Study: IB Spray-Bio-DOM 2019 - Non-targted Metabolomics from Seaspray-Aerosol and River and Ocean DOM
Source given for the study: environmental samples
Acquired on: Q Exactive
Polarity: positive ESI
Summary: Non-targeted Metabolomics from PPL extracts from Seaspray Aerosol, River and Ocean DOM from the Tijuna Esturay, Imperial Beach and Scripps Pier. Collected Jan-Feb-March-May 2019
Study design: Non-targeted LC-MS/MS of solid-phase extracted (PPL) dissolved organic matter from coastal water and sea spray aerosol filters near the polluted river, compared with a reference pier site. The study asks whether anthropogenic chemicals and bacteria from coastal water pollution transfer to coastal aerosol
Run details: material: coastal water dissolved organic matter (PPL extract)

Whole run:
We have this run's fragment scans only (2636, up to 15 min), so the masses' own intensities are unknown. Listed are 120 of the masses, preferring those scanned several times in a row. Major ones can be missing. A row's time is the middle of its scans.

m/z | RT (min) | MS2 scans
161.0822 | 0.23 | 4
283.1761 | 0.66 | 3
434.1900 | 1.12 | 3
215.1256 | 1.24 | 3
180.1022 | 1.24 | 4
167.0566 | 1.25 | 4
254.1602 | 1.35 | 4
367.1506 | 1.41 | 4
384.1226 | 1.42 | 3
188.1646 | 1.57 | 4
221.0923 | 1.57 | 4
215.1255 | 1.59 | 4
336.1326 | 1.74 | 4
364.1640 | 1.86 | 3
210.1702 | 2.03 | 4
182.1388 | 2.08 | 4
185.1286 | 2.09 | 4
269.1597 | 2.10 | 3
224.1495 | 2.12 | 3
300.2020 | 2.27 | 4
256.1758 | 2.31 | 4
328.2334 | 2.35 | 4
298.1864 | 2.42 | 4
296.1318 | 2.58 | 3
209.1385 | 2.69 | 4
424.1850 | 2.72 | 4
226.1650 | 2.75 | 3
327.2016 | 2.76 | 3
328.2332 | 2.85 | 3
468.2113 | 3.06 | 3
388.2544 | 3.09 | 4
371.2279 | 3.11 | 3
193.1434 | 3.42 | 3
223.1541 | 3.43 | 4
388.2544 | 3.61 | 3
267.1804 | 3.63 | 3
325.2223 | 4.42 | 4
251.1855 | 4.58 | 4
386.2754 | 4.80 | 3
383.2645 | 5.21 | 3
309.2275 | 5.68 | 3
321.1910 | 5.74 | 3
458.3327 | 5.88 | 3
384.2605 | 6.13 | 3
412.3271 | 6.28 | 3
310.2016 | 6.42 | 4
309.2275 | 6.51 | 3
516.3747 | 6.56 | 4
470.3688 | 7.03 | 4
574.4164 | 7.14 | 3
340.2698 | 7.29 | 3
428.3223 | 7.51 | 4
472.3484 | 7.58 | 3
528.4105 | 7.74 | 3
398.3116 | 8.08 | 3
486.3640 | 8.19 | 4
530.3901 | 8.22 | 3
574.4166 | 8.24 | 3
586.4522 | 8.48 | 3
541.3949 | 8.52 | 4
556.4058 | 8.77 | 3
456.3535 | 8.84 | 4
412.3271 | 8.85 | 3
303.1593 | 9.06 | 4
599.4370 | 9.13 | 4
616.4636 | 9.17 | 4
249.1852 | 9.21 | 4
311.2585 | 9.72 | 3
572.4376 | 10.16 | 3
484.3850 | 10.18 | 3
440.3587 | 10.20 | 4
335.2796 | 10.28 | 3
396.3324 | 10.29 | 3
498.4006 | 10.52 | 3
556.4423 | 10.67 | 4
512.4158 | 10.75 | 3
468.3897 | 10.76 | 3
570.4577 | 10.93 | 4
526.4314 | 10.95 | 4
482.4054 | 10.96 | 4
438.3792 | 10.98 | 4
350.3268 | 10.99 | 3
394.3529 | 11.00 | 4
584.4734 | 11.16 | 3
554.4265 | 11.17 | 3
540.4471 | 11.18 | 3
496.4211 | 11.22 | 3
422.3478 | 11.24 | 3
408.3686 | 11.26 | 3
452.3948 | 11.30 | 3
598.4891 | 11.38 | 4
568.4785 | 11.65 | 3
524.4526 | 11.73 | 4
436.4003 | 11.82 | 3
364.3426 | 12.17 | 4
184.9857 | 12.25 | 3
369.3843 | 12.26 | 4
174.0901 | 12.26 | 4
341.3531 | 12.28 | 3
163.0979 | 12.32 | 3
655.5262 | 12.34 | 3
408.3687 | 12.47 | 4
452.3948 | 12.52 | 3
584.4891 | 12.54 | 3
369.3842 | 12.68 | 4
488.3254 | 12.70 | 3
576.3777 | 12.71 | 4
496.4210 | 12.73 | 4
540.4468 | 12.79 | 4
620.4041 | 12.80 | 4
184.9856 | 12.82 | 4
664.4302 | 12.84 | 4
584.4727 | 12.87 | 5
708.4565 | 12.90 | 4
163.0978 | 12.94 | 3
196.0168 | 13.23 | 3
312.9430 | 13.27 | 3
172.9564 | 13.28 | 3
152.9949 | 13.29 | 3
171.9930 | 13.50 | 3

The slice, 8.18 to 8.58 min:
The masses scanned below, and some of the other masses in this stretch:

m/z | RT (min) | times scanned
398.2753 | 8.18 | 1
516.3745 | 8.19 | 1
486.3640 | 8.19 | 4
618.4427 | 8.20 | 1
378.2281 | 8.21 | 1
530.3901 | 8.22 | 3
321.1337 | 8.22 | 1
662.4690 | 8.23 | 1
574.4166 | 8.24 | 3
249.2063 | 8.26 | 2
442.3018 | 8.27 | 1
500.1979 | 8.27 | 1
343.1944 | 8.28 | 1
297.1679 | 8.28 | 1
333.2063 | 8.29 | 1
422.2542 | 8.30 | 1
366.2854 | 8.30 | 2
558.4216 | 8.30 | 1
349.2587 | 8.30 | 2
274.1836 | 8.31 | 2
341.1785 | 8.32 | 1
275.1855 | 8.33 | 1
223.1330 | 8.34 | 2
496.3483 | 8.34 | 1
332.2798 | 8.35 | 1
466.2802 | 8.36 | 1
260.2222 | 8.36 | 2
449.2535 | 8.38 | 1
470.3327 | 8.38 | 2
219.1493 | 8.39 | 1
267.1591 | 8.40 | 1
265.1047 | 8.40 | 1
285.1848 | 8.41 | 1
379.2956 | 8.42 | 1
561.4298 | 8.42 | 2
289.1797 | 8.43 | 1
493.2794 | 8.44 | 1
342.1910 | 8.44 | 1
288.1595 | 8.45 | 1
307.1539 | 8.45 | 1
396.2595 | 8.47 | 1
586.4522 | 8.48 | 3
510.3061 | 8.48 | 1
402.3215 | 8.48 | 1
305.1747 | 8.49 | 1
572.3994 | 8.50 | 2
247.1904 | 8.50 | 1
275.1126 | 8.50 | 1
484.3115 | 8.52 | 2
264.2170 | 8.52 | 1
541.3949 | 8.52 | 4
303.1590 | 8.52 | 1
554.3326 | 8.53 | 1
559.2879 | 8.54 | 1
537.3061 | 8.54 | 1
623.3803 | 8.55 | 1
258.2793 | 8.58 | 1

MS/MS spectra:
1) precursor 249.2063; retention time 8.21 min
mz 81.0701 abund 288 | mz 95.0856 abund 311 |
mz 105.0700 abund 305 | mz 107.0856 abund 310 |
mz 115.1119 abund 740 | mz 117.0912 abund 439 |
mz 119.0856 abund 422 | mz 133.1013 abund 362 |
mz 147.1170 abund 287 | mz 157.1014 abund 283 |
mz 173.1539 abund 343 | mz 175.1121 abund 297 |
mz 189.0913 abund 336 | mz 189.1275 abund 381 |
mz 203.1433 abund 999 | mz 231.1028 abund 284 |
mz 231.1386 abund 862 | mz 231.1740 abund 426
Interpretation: C13H29O4+; most likely C13H28O4 as [M+H]+. No structure assigned.

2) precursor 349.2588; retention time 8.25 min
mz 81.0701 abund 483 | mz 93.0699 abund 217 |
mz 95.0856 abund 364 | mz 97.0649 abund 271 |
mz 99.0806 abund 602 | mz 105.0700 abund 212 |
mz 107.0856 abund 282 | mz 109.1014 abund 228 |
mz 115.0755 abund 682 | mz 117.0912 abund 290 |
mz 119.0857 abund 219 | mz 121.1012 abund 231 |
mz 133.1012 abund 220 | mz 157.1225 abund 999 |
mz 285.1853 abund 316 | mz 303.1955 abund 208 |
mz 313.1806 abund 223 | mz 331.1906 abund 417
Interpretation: Ion formula probably C18H37O6+. This scan alone may not settle the call. (p = 0.73).
Peak assignments:
- 157.1225: C9H17O2+
- 121.1012: C9H13+
- 119.0857: C9H11+
- 117.0912: C6H13O2+
- 115.0755: C6H11O2+
- 109.1014: C8H13+
- 107.0856: C8H11+
- 105.0700: C8H9+
- 99.0806: C6H11O+
- 97.0649: C6H9O+
- 95.0856: C7H11+
- 93.0699: C7H9+
- 81.0701: C6H9+

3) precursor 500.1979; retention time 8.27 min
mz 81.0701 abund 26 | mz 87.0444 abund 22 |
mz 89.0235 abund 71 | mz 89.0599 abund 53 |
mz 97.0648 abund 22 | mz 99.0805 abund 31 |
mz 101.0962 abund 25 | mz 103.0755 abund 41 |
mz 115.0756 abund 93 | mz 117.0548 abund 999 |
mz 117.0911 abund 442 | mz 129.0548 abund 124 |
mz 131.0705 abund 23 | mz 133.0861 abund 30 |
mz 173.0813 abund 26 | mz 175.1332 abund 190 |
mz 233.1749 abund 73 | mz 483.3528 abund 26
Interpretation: Ion formula probably C19H34NO14+. (p = 0.57).
Peak assignments:
- 233.1749: C12H25O4+
- 175.1332: C9H19O3+
- 129.0548: C6H9O3+
- 117.0911: C6H13O2+
- 117.0548: C5H9O3+
- 115.0756: C6H11O2+
- 103.0755: C5H11O2+
- 89.0599: C4H9O2+
- 89.0235: C3H5O3+

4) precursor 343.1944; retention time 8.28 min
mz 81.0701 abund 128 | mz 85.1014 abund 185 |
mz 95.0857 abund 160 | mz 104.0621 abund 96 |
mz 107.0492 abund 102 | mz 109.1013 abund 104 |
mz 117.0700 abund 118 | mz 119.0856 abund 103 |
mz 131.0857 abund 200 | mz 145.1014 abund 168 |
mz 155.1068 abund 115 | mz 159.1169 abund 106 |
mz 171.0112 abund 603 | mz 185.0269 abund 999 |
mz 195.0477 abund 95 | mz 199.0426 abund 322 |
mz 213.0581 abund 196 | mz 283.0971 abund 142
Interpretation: C18H31O4S+; most likely C18H30O4S as [M+H]+. No structure assigned. (p = 0.97).
Possible structures for C18H30O4S [M+H]+ (probability):
- O=S(=O)(O)c1ccc(CCCCCCCCCCCCO)cc1 (in silico): 0.13
- none of these: 0.87
Peak assignments:
- 213.0581: C10H13O3S+
- 199.0426: C9H11O3S+
- 185.0269: C8H9O3S+
- 171.0112: C7H7O3S+
- 159.1169: C12H15+
- 155.1068: C9H15O2+
- 145.1014: C11H13+
- 131.0857: C10H11+
- 119.0856: C9H11+
- 117.0700: C9H9+
- 109.1013: C8H13+
- 107.0492: C7H7O+
- 95.0857: C7H11+
- 85.1014: C6H13+
- 81.0701: C6H9+

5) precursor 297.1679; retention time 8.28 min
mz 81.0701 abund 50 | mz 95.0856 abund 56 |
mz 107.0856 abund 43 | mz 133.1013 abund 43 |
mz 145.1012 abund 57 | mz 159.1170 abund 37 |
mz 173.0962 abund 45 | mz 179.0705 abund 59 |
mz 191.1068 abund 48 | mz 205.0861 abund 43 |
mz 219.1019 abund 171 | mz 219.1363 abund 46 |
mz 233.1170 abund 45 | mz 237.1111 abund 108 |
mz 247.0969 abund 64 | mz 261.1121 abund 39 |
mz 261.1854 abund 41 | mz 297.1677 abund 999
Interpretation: C14H26NaO5+; most likely C14H26O5 as [M+Na]+. No structure assigned. Another ion of the same compound would help confirm this. (p = 0.77).
Peak assignments:
- 297.1677: precursor
- 219.1363: C12H20NaO2+ loss of C2H6O3
- 191.1068: C12H15O2+
- 173.0962: C12H13O+
- 159.1170: C12H15+
- 145.1012: C11H13+
- 107.0856: C8H11+
- 95.0856: C7H11+
- 81.0701: C6H9+

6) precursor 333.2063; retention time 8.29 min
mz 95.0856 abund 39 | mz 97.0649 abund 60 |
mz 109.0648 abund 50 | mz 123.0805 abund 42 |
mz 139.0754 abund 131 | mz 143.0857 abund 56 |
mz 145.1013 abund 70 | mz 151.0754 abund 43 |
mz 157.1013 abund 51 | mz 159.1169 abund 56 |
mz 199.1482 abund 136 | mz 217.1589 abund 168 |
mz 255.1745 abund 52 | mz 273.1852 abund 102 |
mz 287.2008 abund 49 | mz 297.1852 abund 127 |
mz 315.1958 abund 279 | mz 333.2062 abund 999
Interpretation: The ion is C20H29O4+. (p = 0.99).
Peak assignments:
- 333.2062: precursor
- 315.1958: C20H27O3+ loss of H2O
- 297.1852: C20H25O2+ loss of 2 H2O
- 287.2008: C19H27O2+ loss of CH2O2
- 273.1852: C18H25O2+ loss of C2H4O2
- 255.1745: C18H23O+ loss of C2H6O3
- 217.1589: C15H21O+
- 199.1482: C15H19+
- 159.1169: C12H15+
- 157.1013: C12H13+
- 151.0754: C9H11O2+
- 145.1013: C11H13+
- 143.0857: C11H11+
- 139.0754: C8H11O2+
- 123.0805: C8H11O+
- 109.0648: C7H9O+
- 97.0649: C6H9O+
- 95.0856: C7H11+

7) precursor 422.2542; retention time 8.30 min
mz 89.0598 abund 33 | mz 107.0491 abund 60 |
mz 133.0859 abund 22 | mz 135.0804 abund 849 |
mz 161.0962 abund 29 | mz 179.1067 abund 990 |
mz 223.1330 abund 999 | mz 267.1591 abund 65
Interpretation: The ion is C23H36NO6+. (p = 1.00). Class: Benzene and substituted derivatives.
Peak assignments:
- 267.1591: C15H23O4+
- 223.1330: C13H19O3+
- 179.1067: C11H15O2+
- 135.0804: C9H11O+
- 107.0491: C7H7O+

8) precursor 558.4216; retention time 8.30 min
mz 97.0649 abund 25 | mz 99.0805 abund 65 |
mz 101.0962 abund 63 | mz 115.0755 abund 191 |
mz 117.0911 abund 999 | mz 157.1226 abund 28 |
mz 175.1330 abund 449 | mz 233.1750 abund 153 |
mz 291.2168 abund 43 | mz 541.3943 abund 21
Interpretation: [M+NH4]+ of C27H56O10; best candidate, uncertain: PPG (9), CC(O)COC(C)COC(C)COC(C)COC(C)COC(C)COC(C)COC(C)COC(C)CO. (p = 0.67). Class: Organooxygen compounds.
Possible structures for C27H56O10 [M+NH4]+ (probability):
- PPG (9), CC(O)COC(C)COC(C)COC(C)COC(C)COC(C)COC(C)COC(C)COC(C)CO: 0.67
- none of these: 0.33
Peak assignments:
- 291.2168: C15H31O5+
- 233.1750: C12H25O4+
- 175.1330: C9H19O3+
- 117.0911: C6H13O2+
- 115.0755: C6H11O2+
- 101.0962: C6H13O+
- 99.0805: C6H11O+

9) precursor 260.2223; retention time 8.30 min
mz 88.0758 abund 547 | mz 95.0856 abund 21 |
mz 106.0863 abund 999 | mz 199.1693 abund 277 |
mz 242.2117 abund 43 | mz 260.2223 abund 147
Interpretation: Likely N,N-bis(2-hydroxyethyl)decanamide, CCCCCCCCCC(=O)N(CCO)CCO (C14H29NO3, [M+H]+). (p = 0.77). Class: Fatty Acyls.
Possible structures for C14H29NO3 [M+H]+ (probability):
- N,N-bis(2-hydroxyethyl)decanamide, CCCCCCCCCC(=O)N(CCO)CCO: 0.77
- none of these: 0.23
Peak assignments:
- 260.2223: precursor
- 242.2117: C14H28NO2+ loss of H2O
- 199.1693: C12H23O2+ loss of C2H7NO
- 106.0863: C4H12NO2+ from *N(CCO)CCO
- 88.0758: C4H10NO+

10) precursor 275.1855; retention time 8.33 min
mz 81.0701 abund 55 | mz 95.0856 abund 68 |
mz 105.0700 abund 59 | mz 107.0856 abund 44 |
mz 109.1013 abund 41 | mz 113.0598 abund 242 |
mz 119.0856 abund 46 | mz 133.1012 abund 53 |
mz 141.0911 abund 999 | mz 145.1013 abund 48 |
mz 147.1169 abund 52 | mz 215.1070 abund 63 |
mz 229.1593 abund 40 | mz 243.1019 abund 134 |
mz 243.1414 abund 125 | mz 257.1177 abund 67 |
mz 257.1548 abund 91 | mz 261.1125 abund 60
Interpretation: Comes out with scan 5, and together they fit one molecule, C14H26O5, as [M+Na]+ there and [M+H]+ here. So this ion is probably C14H27O5+.
Peak assignments:
- 147.1169: C11H15+
- 145.1013: C11H13+
- 141.0911: C8H13O2+
- 119.0856: C9H11+
- 113.0598: C6H9O2+
- 109.1013: C8H13+
- 107.0856: C8H11+
- 105.0700: C8H9+
- 95.0856: C7H11+
- 81.0701: C6H9+

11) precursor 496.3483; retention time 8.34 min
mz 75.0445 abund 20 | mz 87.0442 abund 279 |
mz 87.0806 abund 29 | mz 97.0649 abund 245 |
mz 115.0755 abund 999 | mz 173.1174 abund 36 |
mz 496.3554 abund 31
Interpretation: C24H50NO9+; most likely C24H46O9 as [M+NH4]+. No structure assigned. (p = 0.95).
Peak assignments:
- 115.0755: C6H11O2+
- 97.0649: C6H9O+
- 87.0442: C4H7O2+

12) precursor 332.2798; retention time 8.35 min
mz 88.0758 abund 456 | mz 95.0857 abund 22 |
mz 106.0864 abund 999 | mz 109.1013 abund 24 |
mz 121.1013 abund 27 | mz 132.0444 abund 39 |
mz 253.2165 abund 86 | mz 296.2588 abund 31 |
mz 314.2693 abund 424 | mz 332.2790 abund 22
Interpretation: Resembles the [M+H]+ spectrum of 3-hydroxytetradecanoyl threonine (CCCCCCCCCCCC(O)CC(=O)NC(C(=O)O)C(C)O, m/z 346.2588); the precursor differs by +H2 -O. Formula C18H37NO4, [M+H]+. The link is tentative.
Peak assignments:
- 332.2790: precursor
- 314.2693: C18H36NO3+ loss of H2O
- 296.2588: C18H34NO2+ loss of 2 H2O
- 121.1013: C9H13+
- 109.1013: C8H13+
- 106.0864: C4H12NO2+
- 95.0857: C7H11+
- 88.0758: C4H10NO+

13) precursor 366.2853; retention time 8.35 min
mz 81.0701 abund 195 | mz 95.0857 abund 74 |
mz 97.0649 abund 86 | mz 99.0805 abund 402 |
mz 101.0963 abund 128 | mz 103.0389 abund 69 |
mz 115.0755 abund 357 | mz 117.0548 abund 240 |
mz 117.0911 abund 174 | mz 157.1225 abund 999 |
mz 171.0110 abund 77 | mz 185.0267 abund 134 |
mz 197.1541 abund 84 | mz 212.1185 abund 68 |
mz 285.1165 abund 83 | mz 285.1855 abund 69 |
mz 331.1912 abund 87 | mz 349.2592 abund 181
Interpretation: C18H40NO6+; most likely C18H36O6 as [M+NH4]+. No structure assigned. (p = 0.95).
Peak assignments:
- 349.2592: C18H37O6+ loss of NH3
- 197.1541: C12H21O2+
- 157.1225: C9H17O2+
- 117.0911: C6H13O2+
- 117.0548: C5H9O3+
- 115.0755: C6H11O2+
- 103.0389: C4H7O3+
- 101.0963: C6H13O+
- 99.0805: C6H11O+
- 97.0649: C6H9O+
- 95.0857: C7H11+
- 81.0701: C6H9+

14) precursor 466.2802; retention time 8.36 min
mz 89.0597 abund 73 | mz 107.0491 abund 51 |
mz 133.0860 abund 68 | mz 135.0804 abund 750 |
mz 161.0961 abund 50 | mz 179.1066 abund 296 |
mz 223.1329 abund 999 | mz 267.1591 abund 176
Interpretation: The ion is C25H40NO7+. (p = 1.00). Class: Benzene and substituted derivatives.
Peak assignments:
- 267.1591: C15H23O4+
- 223.1329: C13H19O3+
- 179.1066: C11H15O2+
- 161.0961: C11H13O+
- 135.0804: C9H11O+
- 107.0491: C7H7O+

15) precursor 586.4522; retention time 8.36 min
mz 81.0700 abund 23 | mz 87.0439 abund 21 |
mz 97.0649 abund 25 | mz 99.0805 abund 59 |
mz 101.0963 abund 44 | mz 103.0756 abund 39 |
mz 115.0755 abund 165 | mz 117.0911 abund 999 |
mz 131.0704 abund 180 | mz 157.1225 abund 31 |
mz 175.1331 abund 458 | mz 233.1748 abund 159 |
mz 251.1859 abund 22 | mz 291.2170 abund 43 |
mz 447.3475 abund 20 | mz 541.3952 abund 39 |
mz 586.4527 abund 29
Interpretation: C29H64NO10+; most likely C29H60O10 as [M+NH4]+. No structure assigned. (p = 0.87). Class: Organooxygen compounds.
Possible structures for C29H60O10 [M+NH4]+ (probability):
- CCOCC(C)OCC(C)OCC(C)OCC(C)OCC(C)OCC(C)OCC(C)OCC(C)OCC(C)O: 0.35
- CCOC(C)COC(C)COC(C)COC(C)COC(C)COC(C)COC(C)COC(C)COC(C)CO: 0.27
- none of these: 0.38
Peak assignments:
- 586.4527: precursor
- 291.2170: C15H31O5+
- 233.1748: C12H25O4+
- 175.1331: C9H19O3+
- 131.0704: C6H11O3+
- 117.0911: C6H13O2+
- 115.0755: C6H11O2+
- 101.0963: C6H13O+
- 99.0805: C6H11O+

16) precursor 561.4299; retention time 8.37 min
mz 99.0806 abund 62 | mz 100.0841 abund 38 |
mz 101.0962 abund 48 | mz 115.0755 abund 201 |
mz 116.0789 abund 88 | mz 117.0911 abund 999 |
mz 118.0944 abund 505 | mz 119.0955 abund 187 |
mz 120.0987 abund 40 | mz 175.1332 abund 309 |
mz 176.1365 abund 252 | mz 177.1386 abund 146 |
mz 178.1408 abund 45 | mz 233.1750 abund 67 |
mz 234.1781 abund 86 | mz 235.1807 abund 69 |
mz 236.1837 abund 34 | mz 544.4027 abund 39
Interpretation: By mass alone: 117.0911 C6H13O2+, 115.0755 C6H11O2+, 99.0806 C6H11O+. No formula scored well. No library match.

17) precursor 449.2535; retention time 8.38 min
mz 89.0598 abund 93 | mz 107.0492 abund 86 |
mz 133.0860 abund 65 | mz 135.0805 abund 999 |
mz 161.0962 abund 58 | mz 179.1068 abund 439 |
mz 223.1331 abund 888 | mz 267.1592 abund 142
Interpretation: C25H37O7+; most likely C25H36O7 as [M+H]+. No structure assigned. (p = 0.98). Class: Benzene and substituted derivatives.
Possible structures for C25H36O7 [M+H]+ (probability):
- CC(C)(c1ccc(OCCOCCO)cc1)c1ccc(OCCOCCOCCO)cc1 (in silico): 0.14
- CC(C)(c1ccc(OCCOCCO)cc1)c1ccc(OCCOCCO)c(CCO)c1: 0.07
- CC(C)(c1ccc(OCCO)cc1)c1ccc(OCCOCCOCCOCCO)cc1 (in silico): 0.05
- none of these: 0.74
Peak assignments:
- 267.1592: C15H23O4+
- 223.1331: C13H19O3+
- 179.1068: C11H15O2+
- 161.0962: C11H13O+
- 135.0805: C9H11O+
- 107.0492: C7H7O+

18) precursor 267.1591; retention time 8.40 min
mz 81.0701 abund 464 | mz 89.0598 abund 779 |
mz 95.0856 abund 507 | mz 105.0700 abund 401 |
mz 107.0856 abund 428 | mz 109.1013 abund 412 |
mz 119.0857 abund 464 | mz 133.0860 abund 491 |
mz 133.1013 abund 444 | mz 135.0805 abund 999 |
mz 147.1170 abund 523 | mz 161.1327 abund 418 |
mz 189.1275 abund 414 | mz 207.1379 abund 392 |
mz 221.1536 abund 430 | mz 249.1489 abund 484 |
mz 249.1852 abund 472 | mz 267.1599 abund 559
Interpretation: The ion is C15H23O4+. (p = 1.00).
Peak assignments:
- 267.1599: precursor
- 249.1489: C15H21O3+ loss of H2O
- 221.1536: C14H21O2+ loss of CH2O2
- 207.1379: C13H19O2+ loss of C2H4O2
- 189.1275: C13H17O+ loss of C2H6O3
- 161.1327: C12H17+
- 147.1170: C11H15+
- 135.0805: C9H11O+
- 119.0857: C9H11+
- 109.1013: C8H13+
- 107.0856: C8H11+
- 105.0700: C8H9+
- 95.0856: C7H11+
- 81.0701: C6H9+

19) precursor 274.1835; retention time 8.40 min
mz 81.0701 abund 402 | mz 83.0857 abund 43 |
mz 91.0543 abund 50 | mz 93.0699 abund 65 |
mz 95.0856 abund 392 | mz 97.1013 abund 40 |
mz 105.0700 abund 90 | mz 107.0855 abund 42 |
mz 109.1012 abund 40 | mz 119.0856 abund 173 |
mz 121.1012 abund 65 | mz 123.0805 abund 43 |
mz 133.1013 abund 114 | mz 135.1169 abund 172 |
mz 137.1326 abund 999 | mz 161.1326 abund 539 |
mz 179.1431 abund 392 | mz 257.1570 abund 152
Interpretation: The ion is C14H28NO2S+. (p = 0.96).
Peak assignments:
- 257.1570: C14H25O2S+ loss of NH3
- 179.1431: C12H19O+
- 161.1326: C12H17+
- 137.1326: C10H17+
- 135.1169: C10H15+
- 123.0805: C8H11O+
- 121.1012: C9H13+
- 119.0856: C9H11+
- 107.0855: C8H11+
- 105.0700: C8H9+
- 95.0856: C7H11+
- 93.0699: C7H9+
- 91.0543: C7H7+
- 83.0857: C6H11+
- 81.0701: C6H9+

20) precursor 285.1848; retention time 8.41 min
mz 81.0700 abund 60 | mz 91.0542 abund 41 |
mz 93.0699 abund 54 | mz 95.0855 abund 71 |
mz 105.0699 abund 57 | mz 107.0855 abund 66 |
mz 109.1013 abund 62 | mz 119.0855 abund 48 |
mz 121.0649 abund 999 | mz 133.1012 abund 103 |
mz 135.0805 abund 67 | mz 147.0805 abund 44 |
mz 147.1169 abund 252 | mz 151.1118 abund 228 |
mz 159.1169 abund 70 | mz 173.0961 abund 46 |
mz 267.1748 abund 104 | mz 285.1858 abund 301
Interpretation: Androsta-1,4-Dien-3,17-Dione, C19H24O2, [M+H]+, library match (level 2). SMILES CC12C=CC(=O)C=C1CCC1C2CCC2(C)C(=O)CCC12. Belongs to Lipids and lipid-like molecules / Steroids and steroid derivatives.
Peak assignments:
- 285.1858: precursor
- 267.1748: C19H23O+ loss of H2O
- 173.0961: C12H13O+
- 159.1169: C12H15+
- 151.1118: C10H15O+
- 147.1169: C11H15+
- 147.0805: C10H11O+
- 135.0805: C9H11O+
- 121.0649: C8H9O+
- 109.1013: C8H13+
- 107.0855: C8H11+
- 105.0699: C8H9+
- 95.0855: C7H11+
- 93.0699: C7H9+
- 91.0542: C7H7+
- 81.0700: C6H9+

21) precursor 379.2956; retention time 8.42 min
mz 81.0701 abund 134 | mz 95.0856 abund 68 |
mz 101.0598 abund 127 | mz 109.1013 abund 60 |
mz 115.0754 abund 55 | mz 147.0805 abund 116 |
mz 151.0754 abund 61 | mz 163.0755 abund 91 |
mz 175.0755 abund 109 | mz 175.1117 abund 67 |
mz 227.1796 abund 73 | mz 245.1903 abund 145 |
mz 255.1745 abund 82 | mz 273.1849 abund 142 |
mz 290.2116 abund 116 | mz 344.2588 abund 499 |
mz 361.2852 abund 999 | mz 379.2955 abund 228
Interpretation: C22H39N2O3+; most likely C22H38N2O3 as [M+H]+. No structure assigned. (p = 0.90).
Peak assignments:
- 379.2955: precursor
- 361.2852: C22H37N2O2+ loss of H2O
- 344.2588: C22H34NO2+ loss of H2O + NH3
- 290.2116: C18H28NO2+ loss of C4H11NO
- 245.1903: C17H25O+
- 175.1117: C12H15O+
- 175.0755: C11H11O2+
- 163.0755: C10H11O2+
- 151.0754: C9H11O2+
- 147.0805: C10H11O+
- 115.0754: C6H11O2+
- 109.1013: C8H13+
- 101.0598: C5H9O2+
- 95.0856: C7H11+
- 81.0701: C6H9+

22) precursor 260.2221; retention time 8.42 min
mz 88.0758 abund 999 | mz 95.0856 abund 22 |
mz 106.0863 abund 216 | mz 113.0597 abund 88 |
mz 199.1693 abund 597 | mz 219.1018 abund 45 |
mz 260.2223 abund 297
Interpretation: C14H30NO3+; most likely C14H29NO3 as [M+H]+. No structure assigned. (p = 0.99). Class: Fatty Acyls.
Peak assignments:
- 260.2223: precursor
- 199.1693: C12H23O2+ loss of C2H7NO
- 113.0597: C6H9O2+
- 106.0863: C4H12NO2+
- 88.0758: C4H10NO+

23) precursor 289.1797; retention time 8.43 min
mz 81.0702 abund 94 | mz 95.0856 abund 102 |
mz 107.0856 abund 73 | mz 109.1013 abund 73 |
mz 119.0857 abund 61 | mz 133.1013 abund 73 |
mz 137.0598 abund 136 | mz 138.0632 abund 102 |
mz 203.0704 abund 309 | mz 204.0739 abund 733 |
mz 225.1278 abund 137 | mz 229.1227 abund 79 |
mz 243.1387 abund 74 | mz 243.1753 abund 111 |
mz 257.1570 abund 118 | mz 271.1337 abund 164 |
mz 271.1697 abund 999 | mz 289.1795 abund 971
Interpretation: The ion is C18H25O3+. (p = 0.98).
Peak assignments:
- 289.1795: precursor
- 271.1697: C18H23O2+ loss of H2O
- 243.1753: C17H23O+ loss of CH2O2
- 243.1387: C16H19O2+ loss of C2H6O
- 229.1227: C15H17O2+ loss of C3H8O
- 225.1278: C16H17O+
- 203.0704: C12H11O3+ loss of C6H14
- 137.0598: C8H9O2+
- 119.0857: C9H11+
- 109.1013: C8H13+
- 107.0856: C8H11+
- 95.0856: C7H11+
- 81.0702: C6H9+

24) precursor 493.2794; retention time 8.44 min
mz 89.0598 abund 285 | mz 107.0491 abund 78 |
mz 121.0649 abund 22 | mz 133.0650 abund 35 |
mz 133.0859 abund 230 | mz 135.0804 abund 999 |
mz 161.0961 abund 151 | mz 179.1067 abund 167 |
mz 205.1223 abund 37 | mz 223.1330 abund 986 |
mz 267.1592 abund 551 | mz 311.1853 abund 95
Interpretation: [M+H]+ of C27H40O8; best candidate, uncertain: CC(C)(c1ccc(OCCOCCOCCO)cc1)c1ccc(OCCOCCOCCO)cc1. (p = 0.52). Class: Benzene and substituted derivatives.
Possible structures for C27H40O8 [M+H]+ (probability):
- CC(C)(c1ccc(OCCOCCOCCO)cc1)c1ccc(OCCOCCOCCO)cc1: 0.52
- CCC(c1ccc(OCCOCCOCCO)cc1)c1ccc(OCCOCCOCCO)cc1: 0.04
- none of these: 0.44
Peak assignments:
- 311.1853: C17H27O5+
- 267.1592: C15H23O4+
- 223.1330: C13H19O3+
- 179.1067: C11H15O2+
- 161.0961: C11H13O+
- 135.0804: C9H11O+
- 107.0491: C7H7O+

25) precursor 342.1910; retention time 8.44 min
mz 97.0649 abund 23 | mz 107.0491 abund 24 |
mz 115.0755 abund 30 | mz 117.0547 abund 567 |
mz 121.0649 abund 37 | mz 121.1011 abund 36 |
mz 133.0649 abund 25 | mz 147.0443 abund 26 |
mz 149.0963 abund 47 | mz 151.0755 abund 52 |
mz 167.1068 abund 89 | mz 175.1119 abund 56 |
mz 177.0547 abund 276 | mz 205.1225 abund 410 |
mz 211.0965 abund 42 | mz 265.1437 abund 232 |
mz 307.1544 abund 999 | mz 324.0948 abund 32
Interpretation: C17H28NO6+; most likely C17H24O6 as [M+NH4]+. No structure assigned. (p = 0.99).
Peak assignments:
- 307.1544: C17H23O5+ loss of H2O + NH3
- 265.1437: C15H21O4+ loss of C2H7NO2
- 211.0965: C11H15O4+
- 205.1225: C13H17O2+
- 177.0547: C10H9O3+
- 175.1119: C12H15O+
- 167.1068: C10H15O2+
- 151.0755: C9H11O2+
- 149.0963: C10H13O+
- 117.0547: C5H9O3+

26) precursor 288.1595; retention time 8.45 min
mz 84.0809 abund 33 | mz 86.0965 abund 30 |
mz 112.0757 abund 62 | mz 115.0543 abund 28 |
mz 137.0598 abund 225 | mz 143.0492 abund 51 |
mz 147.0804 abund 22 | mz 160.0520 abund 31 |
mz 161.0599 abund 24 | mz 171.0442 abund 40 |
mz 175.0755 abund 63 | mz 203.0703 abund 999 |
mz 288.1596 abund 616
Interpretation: The ion is C17H22NO3+. (p = 1.00). Class: Phenols.
Peak assignments:
- 288.1596: precursor
- 203.0703: C12H11O3+ loss of C5H11N
- 175.0755: C11H11O2+
- 171.0442: C11H7O2+
- 143.0492: C10H7O+
- 137.0598: C8H9O2+
- 112.0757: C6H10NO+

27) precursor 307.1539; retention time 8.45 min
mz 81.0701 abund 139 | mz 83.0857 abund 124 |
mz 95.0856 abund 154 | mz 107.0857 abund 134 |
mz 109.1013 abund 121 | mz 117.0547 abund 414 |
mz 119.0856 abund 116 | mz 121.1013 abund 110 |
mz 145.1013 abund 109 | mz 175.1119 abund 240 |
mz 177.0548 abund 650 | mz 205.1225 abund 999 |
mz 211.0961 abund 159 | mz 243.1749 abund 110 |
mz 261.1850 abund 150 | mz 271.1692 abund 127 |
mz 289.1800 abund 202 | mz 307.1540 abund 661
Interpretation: Comes out with scan 25, and the two masses fit one molecule, C17H24O6, as [M+NH4]+ there and [M+H-H2O]+ here. So this ion is probably C17H23O5+.
Peak assignments:
- 307.1540: precursor
- 211.0961: C11H15O4+ loss of C6H8O
- 205.1225: C13H17O2+
- 177.0548: C10H9O3+
- 175.1119: C12H15O+
- 145.1013: C11H13+
- 121.1013: C9H13+
- 119.0856: C9H11+
- 117.0547: C5H9O3+
- 109.1013: C8H13+
- 107.0857: C8H11+
- 95.0856: C7H11+
- 83.0857: C6H11+
- 81.0701: C6H9+

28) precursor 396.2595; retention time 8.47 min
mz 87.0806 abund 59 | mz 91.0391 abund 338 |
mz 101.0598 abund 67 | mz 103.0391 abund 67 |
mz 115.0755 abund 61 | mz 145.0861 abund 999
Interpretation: C18H38NO8+; most likely C18H34O8 as [M+NH4]+. No structure assigned. (p = 0.99). Class: Carboxylic acids and derivatives.
Peak assignments:
- 145.0861: C7H13O3+
- 115.0755: C6H11O2+
- 103.0391: C4H7O3+
- 101.0598: C5H9O2+
- 91.0391: C3H7O3+
- 87.0806: C5H11O+

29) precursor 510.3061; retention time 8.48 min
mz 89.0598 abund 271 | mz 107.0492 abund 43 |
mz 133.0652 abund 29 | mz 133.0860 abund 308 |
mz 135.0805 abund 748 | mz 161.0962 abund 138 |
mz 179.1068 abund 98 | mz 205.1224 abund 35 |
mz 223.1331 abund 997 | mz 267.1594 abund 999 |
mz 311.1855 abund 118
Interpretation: Elutes with scan 24, and together they fit one molecule, C27H40O8, as [M+H]+ there and [M+NH4]+ here. That would make the ion C27H44NO8+.
Possible structures for C27H40O8 [M+NH4]+ (probability):
- CC(C)(c1ccc(OCCOCCOCCO)cc1)c1ccc(OCCOCCOCCO)cc1: 0.25
- CC(C)(c1ccc(OCCOCCO)cc1)c1ccc(OCCOCCOCCOCCO)cc1 (in silico): 0.08
- CCC(c1ccc(OCCOCCOCCO)cc1)c1ccc(OCCOCCOCCO)cc1: 0.04
- none of these: 0.63
Peak assignments:
- 311.1855: C17H27O5+
- 267.1594: C15H23O4+
- 223.1331: C13H19O3+
- 179.1068: C11H15O2+
- 161.0962: C11H13O+
- 135.0805: C9H11O+
- 107.0492: C7H7O+

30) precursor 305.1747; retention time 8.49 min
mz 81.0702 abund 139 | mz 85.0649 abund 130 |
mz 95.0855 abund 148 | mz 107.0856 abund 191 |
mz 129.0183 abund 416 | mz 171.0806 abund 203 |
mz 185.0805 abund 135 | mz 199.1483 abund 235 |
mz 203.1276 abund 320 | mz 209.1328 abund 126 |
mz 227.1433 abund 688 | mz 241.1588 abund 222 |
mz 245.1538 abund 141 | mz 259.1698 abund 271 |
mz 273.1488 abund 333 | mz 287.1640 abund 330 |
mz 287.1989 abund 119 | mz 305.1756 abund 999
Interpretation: The ion is C18H25O4+. (p = 1.00).
Peak assignments:
- 305.1756: precursor
- 287.1640: C18H23O3+ loss of H2O
- 273.1488: C17H21O3+ loss of CH4O
- 259.1698: C17H23O2+ loss of CH2O2
- 245.1538: C16H21O2+ loss of C2H4O2
- 241.1588: C17H21O+ loss of CH2O2 + H2O
- 227.1433: C16H19O+ loss of C2H6O3
- 209.1328: C16H17+
- 203.1276: C10H19O4+
- 199.1483: C15H19+
- 185.0805: C9H13O4+
- 171.0806: C12H11O+
- 129.0183: C5H5O4+
- 107.0856: C8H11+
- 95.0855: C7H11+
- 85.0649: C5H9O+
- 81.0702: C6H9+

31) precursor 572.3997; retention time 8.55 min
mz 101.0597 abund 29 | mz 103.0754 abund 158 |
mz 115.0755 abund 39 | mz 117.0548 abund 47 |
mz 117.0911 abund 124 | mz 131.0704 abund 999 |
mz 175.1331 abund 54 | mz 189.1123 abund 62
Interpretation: C27H58NO11+; most likely C27H54O11 as [M+NH4]+. No structure assigned. (p = 0.99). Class: Organooxygen compounds.
Possible structures for C27H54O11 [M+NH4]+ (probability):
- CC(O)COC(C)COC(C)COC(C)COC(C)COC(C)COC(C)COC(C)COC(C)C(=O)O (in silico): 0.21
- CC(O)COC(C)COC(C)COC(C)C(=O)OC(C)COC(C)COC(C)COC(C)COC(C)CO: 0.06
- CC(O)COC(C)COC(C)COC(C)COC(C)COC(C)COC(C)COC(C)COCCC(=O)O: 0.04
- none of these: 0.69
Peak assignments:
- 189.1123: C9H17O4+
- 175.1331: C9H19O3+
- 131.0704: C6H11O3+
- 117.0911: C6H13O2+
- 117.0548: C5H9O3+
- 103.0754: C5H11O2+

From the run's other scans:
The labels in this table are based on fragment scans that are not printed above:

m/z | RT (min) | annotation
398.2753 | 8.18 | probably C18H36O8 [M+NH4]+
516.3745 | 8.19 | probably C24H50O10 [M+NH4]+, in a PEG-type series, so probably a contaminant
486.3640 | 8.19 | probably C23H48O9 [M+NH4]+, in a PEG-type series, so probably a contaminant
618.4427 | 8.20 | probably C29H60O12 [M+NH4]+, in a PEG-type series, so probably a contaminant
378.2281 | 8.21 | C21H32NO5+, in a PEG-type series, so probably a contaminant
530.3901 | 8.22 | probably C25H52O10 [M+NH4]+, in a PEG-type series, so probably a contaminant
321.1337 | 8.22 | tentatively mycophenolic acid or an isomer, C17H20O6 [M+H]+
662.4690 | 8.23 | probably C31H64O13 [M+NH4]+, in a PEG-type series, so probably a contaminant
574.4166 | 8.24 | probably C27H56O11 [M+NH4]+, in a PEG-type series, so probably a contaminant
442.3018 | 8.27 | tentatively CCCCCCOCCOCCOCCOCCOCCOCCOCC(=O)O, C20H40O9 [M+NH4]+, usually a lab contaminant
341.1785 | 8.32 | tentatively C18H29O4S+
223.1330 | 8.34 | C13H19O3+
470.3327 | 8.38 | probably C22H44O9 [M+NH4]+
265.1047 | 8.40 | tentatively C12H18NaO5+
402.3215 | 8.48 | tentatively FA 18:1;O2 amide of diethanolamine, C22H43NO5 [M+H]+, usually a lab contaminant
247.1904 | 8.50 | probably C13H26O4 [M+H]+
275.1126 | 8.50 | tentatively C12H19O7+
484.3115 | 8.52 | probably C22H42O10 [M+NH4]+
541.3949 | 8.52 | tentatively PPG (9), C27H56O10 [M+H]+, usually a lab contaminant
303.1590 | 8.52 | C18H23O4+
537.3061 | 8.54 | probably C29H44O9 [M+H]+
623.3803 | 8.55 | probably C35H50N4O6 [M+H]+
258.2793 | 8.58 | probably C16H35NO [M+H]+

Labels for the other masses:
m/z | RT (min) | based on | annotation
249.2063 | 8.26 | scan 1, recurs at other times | probably C13H28O4 [M+H]+ (perhaps background, or a peak's tail)
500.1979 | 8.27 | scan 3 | tentatively C19H34NO14+
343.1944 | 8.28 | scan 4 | probably C18H30O4S [M+H]+
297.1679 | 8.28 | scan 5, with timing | probably [M+Na]+ of the molecule that gives 275.1855 (C14H26O5)
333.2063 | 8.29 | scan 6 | C20H29O4+
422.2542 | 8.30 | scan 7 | C23H36NO6+, in a PEG-type series, so probably a contaminant
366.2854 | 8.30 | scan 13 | probably C18H36O6 [M+NH4]+
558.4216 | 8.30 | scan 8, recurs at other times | tentatively PPG (9), C27H56O10 [M+NH4]+, usually a lab contaminant (perhaps background, or a peak's tail)
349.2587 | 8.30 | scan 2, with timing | probably [M+H]+ of the molecule that gives 366.2854 (C18H36O6)
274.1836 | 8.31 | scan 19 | C14H28NO2S+
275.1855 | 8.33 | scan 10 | probably C14H26O5 [M+H]+
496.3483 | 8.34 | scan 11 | probably C24H46O9 [M+NH4]+
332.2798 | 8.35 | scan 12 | probably C18H37NO4 [M+H]+
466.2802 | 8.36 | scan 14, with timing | probably [M+NH4]+ of the molecule that gives 449.2535 (C25H36O7)
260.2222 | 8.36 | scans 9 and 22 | likely N,N-bis(2-hydroxyethyl)decanamide, C14H29NO3 [M+H]+, usually a lab contaminant
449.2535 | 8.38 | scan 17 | probably C25H36O7 [M+H]+
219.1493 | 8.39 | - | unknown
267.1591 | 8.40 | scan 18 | C15H23O4+
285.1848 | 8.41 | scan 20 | putatively Androsta-1,4-Dien-3,17-Dione, C19H24O2 [M+H]+
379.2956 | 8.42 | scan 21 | probably C22H38N2O3 [M+H]+
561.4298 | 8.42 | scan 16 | unknown
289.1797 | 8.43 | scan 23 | C18H25O3+
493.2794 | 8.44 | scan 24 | tentatively CC(C)(c1ccc(OCCOCCOCCO)cc1)c1ccc(OCCOCCOCCO)cc1, C27H40O8 [M+H]+, usually a lab contaminant
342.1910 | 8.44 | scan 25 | probably C17H24O6 [M+NH4]+
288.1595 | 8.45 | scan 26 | C17H22NO3+
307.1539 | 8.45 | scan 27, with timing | probably [M+H-H2O]+ of the molecule that gives 342.1910 (C17H24O6)
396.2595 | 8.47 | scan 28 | probably C18H34O8 [M+NH4]+
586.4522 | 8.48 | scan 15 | probably C29H60O10 [M+NH4]+
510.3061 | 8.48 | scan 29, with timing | probably [M+NH4]+ of the molecule that gives 493.2794 (C27H40O8), usually a lab contaminant
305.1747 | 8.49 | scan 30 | C18H25O4+
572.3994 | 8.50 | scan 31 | probably C27H54O11 [M+NH4]+
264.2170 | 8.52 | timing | probably [M+NH4]+ of the molecule that gives 247.1904 (C13H26O4)
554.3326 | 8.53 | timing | probably [M+NH4]+ of the molecule that gives 537.3061 (C29H44O9)
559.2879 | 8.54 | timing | probably [M+Na]+ of the molecule that gives 537.3061 (C29H44O9)

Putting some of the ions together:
- At 8.30 min, 2 masses probably come from one molecule, C18H36O6: 366.2854 [M+NH4]+ and 349.2587 [M+H]+.
- At 8.33 min, 2 masses probably come from one molecule, C14H26O5: 275.1855 [M+H]+ and 297.1679 [M+Na]+.
- At 8.38 min, 2 masses probably come from one molecule, C25H36O7: 449.2535 [M+H]+ and 466.2802 [M+NH4]+.
- At 8.44 min, 2 masses probably come from one molecule, tentatively CC(C)(c1ccc(OCCOCCOCCO)cc1)c1ccc(OCCOCCOCCO)cc1 (C27H40O8), usually a lab contaminant: 493.2794 [M+H]+ and 510.3061 [M+NH4]+.
- At 8.44 min, 2 masses probably come from one molecule, C17H24O6: 342.1910 [M+NH4]+ and 307.1539 [M+H-H2O]+.
- At 8.50 min, 2 masses probably come from one molecule, C13H26O4: 247.1904 [M+H]+ and 264.2170 [M+NH4]+.
- At 8.54 min, 3 masses probably come from one molecule, C29H44O9: 537.3061 [M+H]+, 559.2879 [M+Na]+ and 554.3326 [M+NH4]+.